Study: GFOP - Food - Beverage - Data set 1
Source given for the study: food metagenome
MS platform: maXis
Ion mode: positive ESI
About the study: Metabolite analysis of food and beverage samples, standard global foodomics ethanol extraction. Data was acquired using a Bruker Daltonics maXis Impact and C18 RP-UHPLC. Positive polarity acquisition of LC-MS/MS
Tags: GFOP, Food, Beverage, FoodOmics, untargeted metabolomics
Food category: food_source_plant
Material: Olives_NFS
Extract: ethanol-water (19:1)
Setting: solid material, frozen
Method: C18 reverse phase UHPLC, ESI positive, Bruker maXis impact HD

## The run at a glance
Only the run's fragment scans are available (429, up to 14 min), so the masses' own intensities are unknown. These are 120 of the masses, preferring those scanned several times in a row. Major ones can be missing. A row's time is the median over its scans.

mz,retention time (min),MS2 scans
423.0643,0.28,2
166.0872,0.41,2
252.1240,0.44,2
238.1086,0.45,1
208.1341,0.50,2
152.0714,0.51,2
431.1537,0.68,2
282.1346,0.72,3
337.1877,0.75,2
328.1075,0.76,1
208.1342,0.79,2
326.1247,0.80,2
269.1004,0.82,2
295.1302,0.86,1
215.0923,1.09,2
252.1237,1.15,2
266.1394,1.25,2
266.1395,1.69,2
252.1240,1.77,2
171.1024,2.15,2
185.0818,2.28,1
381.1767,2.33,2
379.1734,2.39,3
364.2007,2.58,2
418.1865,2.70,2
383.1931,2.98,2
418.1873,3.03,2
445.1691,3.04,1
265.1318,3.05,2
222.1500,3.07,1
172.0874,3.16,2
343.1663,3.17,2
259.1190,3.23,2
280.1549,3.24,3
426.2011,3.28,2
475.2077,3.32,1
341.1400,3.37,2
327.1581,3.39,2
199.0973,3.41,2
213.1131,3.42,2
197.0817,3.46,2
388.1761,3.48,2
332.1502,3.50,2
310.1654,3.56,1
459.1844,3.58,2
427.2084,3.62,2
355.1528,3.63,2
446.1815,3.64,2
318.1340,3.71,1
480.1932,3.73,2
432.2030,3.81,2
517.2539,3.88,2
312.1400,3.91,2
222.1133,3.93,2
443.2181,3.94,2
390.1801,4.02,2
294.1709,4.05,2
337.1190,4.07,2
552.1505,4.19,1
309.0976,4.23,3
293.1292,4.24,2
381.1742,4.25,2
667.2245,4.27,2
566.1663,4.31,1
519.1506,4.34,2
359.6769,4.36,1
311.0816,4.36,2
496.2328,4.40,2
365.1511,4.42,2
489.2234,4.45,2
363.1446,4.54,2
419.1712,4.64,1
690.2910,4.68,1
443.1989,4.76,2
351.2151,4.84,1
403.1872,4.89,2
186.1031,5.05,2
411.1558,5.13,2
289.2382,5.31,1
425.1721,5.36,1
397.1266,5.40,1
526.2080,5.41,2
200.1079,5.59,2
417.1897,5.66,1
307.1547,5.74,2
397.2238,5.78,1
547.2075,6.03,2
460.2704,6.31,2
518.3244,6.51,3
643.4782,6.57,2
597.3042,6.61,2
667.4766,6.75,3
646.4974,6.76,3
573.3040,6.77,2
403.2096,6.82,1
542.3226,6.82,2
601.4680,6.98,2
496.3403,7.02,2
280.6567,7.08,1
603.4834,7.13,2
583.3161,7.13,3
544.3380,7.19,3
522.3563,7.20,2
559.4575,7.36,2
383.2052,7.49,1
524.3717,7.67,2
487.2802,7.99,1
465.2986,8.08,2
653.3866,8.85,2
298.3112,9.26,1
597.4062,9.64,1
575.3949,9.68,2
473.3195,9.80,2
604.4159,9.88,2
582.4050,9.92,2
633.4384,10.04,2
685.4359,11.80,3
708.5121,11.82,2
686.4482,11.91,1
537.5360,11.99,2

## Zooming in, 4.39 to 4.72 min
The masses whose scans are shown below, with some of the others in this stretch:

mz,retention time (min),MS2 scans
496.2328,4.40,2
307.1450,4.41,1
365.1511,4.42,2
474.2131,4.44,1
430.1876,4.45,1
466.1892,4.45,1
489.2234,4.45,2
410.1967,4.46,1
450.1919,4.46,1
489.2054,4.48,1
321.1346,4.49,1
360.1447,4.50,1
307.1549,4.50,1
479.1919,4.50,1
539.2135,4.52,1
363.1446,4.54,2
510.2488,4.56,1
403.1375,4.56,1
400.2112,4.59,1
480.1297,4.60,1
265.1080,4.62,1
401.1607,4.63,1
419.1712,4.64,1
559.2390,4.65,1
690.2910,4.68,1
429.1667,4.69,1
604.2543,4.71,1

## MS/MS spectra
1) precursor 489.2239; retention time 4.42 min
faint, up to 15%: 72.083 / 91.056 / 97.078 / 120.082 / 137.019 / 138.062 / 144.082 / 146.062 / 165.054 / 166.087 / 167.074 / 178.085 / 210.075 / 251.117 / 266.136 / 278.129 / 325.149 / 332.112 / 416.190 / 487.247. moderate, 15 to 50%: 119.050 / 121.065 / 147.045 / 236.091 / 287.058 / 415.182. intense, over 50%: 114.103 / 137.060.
By mass alone: 144.082 C10H10N+, 121.065 C8H9O+, 120.082 C8H10N+, 114.103 C5H12N3+. No confident formula. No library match.

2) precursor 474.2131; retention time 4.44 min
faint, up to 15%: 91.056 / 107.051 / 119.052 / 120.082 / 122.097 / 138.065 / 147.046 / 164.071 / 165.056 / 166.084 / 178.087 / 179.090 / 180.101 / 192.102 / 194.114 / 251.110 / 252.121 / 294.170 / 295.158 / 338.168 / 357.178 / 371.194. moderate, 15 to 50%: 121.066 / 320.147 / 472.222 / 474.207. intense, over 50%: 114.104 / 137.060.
Best ion formula, uncertain: C25H32NO8+. Estimated probability 0.59.
Annotated peaks:
120.082: C8H10N+
121.066: C8H9O+
122.097: C8H12N+
164.071: C9H10NO2+
165.056: C9H9O3+
178.087: C10H12NO2+

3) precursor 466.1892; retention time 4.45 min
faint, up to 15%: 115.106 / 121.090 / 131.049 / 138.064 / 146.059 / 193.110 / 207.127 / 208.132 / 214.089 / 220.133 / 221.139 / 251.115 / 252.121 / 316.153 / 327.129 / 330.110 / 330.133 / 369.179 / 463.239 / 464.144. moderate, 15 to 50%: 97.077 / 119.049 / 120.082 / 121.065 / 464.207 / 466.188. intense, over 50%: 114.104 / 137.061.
By mass alone: 120.082 C8H10N+. Often a marker: 120.082 (phenylalanine immonium); isomers are possible. No confident formula. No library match.

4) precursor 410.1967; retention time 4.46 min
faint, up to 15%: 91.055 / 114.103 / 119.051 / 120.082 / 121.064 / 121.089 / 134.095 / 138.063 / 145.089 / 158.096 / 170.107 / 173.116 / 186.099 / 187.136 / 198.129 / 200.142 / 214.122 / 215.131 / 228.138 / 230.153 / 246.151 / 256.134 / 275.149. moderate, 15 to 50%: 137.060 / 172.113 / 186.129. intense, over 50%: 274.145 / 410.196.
Best ion formula, uncertain: C24H28NO5+. Estimated probability 0.59.
Annotated peaks:
91.055: C7H7+
119.051: C8H7O+
158.096: C11H12N+
172.113: C12H14N+
186.129: C13H16N+
215.131: C14H17NO+•
256.134: C16H18NO2+
274.145: C16H20NO3+
410.196: C24H28NO5+ (precursor)

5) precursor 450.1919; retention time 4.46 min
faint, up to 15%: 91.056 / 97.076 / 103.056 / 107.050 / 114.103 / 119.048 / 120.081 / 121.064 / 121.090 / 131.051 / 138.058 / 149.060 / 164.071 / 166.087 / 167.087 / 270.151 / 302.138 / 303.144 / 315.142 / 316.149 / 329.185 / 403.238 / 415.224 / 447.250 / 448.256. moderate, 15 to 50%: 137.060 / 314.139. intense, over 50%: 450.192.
By mass alone: 114.103 C5H12N3+, 107.050 C7H7O+. No confident formula. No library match.

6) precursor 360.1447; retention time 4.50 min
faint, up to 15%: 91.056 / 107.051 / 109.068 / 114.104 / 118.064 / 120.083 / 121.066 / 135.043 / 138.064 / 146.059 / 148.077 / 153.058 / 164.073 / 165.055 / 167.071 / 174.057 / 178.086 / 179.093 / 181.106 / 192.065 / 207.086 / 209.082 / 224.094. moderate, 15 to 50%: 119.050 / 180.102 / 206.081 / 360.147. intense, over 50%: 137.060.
C19H22NO6+; most likely C19H21NO6 as [M+H]+. No structure assigned. Estimated probability 0.79.
Annotated peaks:
119.050: C8H7O+
121.066: C8H9O+
148.077: C9H10NO+
167.071: C9H11O3+
178.086: C10H12NO2+
180.102: C10H14NO2+
206.081: C11H12NO3+
224.094: C11H14NO4+
360.147: C19H22NO6+ (precursor)

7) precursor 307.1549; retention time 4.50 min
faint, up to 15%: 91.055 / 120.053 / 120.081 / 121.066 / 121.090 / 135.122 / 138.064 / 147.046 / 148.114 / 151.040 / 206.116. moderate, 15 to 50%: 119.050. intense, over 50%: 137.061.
C17H23O5+; most likely C17H22O5 as [M+H]+. No structure assigned. Estimated probability 0.82. Likely class: Phenols.
Annotated peaks:
91.055: C7H7+
119.050: C8H7O+
147.046: C9H7O2+

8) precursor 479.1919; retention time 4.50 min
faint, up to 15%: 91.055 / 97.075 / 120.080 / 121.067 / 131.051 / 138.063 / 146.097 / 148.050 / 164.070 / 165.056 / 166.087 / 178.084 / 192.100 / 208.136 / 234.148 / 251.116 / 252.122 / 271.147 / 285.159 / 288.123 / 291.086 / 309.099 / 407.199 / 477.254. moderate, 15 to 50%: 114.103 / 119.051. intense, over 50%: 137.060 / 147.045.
C24H31O10+; most likely C24H30O10 as [M+H]+. No structure assigned. Estimated probability 0.78.
Annotated peaks:
91.055: C7H7+
147.045: C9H7O2+
165.056: C9H9O3+
309.099: C15H17O7+

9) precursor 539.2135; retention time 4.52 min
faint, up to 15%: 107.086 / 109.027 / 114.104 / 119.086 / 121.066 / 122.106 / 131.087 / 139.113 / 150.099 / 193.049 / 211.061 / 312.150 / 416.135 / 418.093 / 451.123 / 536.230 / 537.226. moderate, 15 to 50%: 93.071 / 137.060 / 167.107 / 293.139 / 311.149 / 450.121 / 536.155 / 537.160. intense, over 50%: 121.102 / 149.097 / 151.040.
C26H35O12+; most likely C26H34O12 as [M+H]+. No structure assigned. Estimated probability 0.80.
Annotated peaks:
93.071: C7H9+
107.086: C8H11+
119.086: C9H11+
121.066: C8H9O+
121.102: C9H13+
131.087: C10H11+
139.113: C9H15O+
149.097: C10H13O+
151.040: C8H7O3+
167.107: C10H15O2+
211.061: C10H11O5+
293.139: C16H21O5+
311.149: C16H23O6+
450.121: C21H22O11+•

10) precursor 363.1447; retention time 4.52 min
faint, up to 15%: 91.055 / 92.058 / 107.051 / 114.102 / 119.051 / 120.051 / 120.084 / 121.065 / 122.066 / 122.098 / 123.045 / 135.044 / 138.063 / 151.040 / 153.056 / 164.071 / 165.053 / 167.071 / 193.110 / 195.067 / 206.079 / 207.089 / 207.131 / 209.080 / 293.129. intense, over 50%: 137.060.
C19H23O7+; most likely C19H22O7 as [M+H]+. No structure assigned. Estimated probability 0.72.
Annotated peaks:
91.055: C7H7+
119.051: C8H7O+
121.065: C8H9O+
167.071: C9H11O3+

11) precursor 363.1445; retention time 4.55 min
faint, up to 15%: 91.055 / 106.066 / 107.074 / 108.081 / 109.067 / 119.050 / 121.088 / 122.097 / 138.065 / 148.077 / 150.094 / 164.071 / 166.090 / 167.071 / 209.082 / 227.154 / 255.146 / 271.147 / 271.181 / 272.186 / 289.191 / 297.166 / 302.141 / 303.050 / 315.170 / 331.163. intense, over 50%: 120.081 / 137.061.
By mass alone: 122.097 C8H12N+, 120.081 C8H10N+, 108.081 C7H10N+, 106.066 C7H8N+, 91.055 C7H7+. Often a marker: 120.081 (phenylalanine immonium); isomers are possible. No confident formula. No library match.

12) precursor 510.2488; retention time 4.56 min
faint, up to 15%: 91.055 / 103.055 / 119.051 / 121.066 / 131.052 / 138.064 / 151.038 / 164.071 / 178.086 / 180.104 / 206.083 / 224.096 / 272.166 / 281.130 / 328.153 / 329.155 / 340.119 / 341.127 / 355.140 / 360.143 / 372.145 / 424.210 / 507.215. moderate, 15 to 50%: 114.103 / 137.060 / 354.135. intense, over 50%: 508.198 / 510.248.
By mass alone: 121.066 C8H9O+, 114.103 C5H12N3+, 103.055 C8H7+. No confident formula. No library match.

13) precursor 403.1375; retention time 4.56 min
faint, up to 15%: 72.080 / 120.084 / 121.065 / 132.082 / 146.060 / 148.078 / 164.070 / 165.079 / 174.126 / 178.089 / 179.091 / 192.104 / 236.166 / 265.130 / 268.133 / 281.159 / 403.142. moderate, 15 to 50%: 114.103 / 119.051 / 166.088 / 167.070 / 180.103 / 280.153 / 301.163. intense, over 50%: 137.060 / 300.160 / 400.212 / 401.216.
By mass alone: 166.088 C9H12NO2+, 132.082 C9H10N+, 114.103 C5H12N3+. No confident formula. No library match.

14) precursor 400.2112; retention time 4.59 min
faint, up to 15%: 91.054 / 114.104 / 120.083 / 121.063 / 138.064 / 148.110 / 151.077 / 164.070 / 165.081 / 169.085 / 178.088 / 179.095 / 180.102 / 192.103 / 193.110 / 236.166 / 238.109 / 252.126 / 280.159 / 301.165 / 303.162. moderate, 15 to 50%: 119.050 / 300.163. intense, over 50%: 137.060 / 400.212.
By mass alone: 151.077 C9H11O2+, 91.054 C7H7+. No confident formula. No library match.

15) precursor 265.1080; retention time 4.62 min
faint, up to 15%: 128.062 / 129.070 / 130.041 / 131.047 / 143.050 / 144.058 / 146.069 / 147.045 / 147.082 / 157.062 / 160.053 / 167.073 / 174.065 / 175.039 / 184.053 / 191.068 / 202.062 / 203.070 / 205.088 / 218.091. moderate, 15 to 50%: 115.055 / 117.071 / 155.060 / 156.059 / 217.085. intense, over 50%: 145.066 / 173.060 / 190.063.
The ion is C14H17O5+. Estimated probability 0.97.
Ranked candidates:
COC(=O)C=CC=Cc1cc(OC)c(O)c(OC)c1 as [M+H]+ (6%)
COc1cc(C2OCC3C(O)OCC23)cc(OC)c1O as [M+H-H2O]+ (5%)
something else (89%)
Annotated peaks:
115.055: C9H7+
117.071: C9H9+
129.070: C10H9+
143.050: C10H7O+
145.066: C10H9O+
147.045: C9H7O2+
147.082: C10H11O+
156.059: C11H8O+•
173.060: C11H9O2+ loss of C3H8O3
175.039: C10H7O3+ loss of C4H10O2
190.063: C11H10O3+•
205.088: C12H13O3+ loss of C2H4O2

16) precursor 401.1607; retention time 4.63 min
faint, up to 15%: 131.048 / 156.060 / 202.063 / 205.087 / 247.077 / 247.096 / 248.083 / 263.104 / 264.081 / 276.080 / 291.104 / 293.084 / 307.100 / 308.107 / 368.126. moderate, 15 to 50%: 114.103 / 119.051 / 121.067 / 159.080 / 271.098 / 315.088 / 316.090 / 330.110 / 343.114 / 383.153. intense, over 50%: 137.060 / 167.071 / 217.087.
The ion is C22H25O7+. Estimated probability 0.99.
Ranked candidates:
syringaresinol, COc1cc(C2OCC3C(c4cc(OC)c(O)c(OC)c4)OCC23)cc(OC)c1O as [M+H-H2O]+ (26%)
COc1cc(C2Oc3c(OC)cc(C=CCO)cc3C2COC(C)=O)ccc1O as [M+H]+ (in silico) (3%)
something else (71%)
Annotated peaks:
119.051: C8H7O+
167.071: C9H11O3+
202.063: C12H10O3+•
205.087: C12H13O3+
217.087: C13H13O3+
264.081: C17H12O3+•
271.098: C16H15O4+
291.104: C19H15O3+
307.100: C19H15O4+
308.107: C19H16O4+•
315.088: C17H15O6+ loss of C5H10O
330.110: C18H18O6+•
383.153: C22H23O6+ loss of H2O

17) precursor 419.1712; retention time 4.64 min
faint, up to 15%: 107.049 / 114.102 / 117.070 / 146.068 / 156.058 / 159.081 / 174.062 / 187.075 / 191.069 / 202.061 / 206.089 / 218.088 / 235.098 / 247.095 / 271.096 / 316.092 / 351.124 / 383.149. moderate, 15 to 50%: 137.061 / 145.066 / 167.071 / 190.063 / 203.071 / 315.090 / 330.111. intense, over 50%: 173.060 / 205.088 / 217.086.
syringaresinol, COc1cc(C2OCC3C(c4cc(OC)c(O)c(OC)c4)OCC23)cc(OC)c1O or a close isomer (C22H26O8, [M+H]+). Estimated probability 0.91. Likely class: Furanoid lignans.
Ranked candidates for C22H26O8 [M+H]+:
syringaresinol, COc1cc(C2OCC3C(c4cc(OC)c(O)c(OC)c4)OCC23)cc(OC)c1O (43%)
COc1cc(O)cc(OC)c1C1OCC2C(c3c(OC)cc(O)cc3OC)OCC12 (5%)
something else (52%)
Annotated peaks:
107.049: C7H7O+
117.070: C9H9+
145.066: C10H9O+
159.081: C11H11O+
167.071: C9H11O3+
173.060: C11H9O2+
190.063: C11H10O3+•
203.071: C12H11O3+
205.088: C12H13O3+
235.098: C13H15O4+
330.111: C18H18O6+•
351.124: C21H19O5+

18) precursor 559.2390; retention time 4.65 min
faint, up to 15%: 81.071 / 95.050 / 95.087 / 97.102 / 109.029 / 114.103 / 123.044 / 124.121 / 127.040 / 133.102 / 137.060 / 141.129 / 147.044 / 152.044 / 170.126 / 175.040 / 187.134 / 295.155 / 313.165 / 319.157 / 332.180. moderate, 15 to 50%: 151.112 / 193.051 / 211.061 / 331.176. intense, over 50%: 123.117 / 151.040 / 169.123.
C26H39O13+; most likely C26H38O13 as [M+H]+. No structure assigned. Estimated probability 0.94.
Annotated peaks:
81.071: C6H9+
95.050: C6H7O+
97.102: C7H13+
109.029: C6H5O2+
123.044: C7H7O2+
123.117: C9H15+
127.040: C6H7O3+
141.129: C9H17O+
151.040: C8H7O3+
151.112: C10H15O+
169.123: C10H17O2+
187.134: C10H19O3+
193.051: C10H9O4+
211.061: C10H11O5+
295.155: C16H23O5+
313.165: C16H25O6+
319.157: C18H23O5+
331.176: C16H27O7+

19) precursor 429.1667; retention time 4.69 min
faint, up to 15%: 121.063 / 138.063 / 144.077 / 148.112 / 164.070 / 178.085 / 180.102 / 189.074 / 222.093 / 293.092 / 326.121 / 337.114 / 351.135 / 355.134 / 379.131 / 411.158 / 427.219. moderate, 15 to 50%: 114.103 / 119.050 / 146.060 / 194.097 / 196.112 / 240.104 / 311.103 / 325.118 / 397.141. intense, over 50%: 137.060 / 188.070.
Best ion formula, uncertain: C22H25N2O7+. Estimated probability 0.80.
Annotated peaks:
119.050: C8H7O+
194.097: C14H12N+
222.093: C15H12NO+
240.104: C15H14NO2+
293.092: C14H15NO6+•
311.103: C14H17NO7+•
325.118: C15H19NO7+•
351.135: C20H19N2O4+ loss of C2H6O3
379.131: C21H19N2O5+
397.141: C21H21N2O6+ loss of CH4O
411.158: C22H23N2O6+ loss of H2O

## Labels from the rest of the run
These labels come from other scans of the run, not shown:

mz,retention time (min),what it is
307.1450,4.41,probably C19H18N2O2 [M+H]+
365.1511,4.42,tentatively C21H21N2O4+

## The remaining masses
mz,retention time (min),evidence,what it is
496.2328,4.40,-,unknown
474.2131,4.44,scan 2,tentatively C25H32NO8+
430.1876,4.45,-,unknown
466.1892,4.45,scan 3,unknown
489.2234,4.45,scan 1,unknown
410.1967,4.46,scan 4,tentatively C24H28NO5+
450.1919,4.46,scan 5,unknown
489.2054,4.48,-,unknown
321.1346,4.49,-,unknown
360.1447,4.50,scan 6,probably C19H21NO6 [M+H]+
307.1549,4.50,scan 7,probably C17H22O5 [M+H]+
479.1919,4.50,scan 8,probably C24H30O10 [M+H]+
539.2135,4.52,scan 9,probably C26H34O12 [M+H]+
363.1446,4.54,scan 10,probably C19H22O7 [M+H]+
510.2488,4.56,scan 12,unknown
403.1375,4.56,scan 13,unknown
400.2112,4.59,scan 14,unknown
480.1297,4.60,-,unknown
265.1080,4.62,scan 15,C14H17O5+
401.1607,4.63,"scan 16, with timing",probably [M+H-H2O]+ of the molecule that gives 419.1712 (syringaresinol or an isomer)
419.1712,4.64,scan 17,"syringaresinol or an isomer, C22H26O8 [M+H]+"
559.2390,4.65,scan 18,probably C26H38O13 [M+H]+
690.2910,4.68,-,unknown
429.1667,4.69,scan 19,tentatively C22H25N2O7+
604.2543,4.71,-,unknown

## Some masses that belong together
- At 4.64 min, 2 masses probably come from one molecule, syringaresinol or an isomer (C22H26O8): 419.1712 [M+H]+ and 401.1607 [M+H-H2O]+.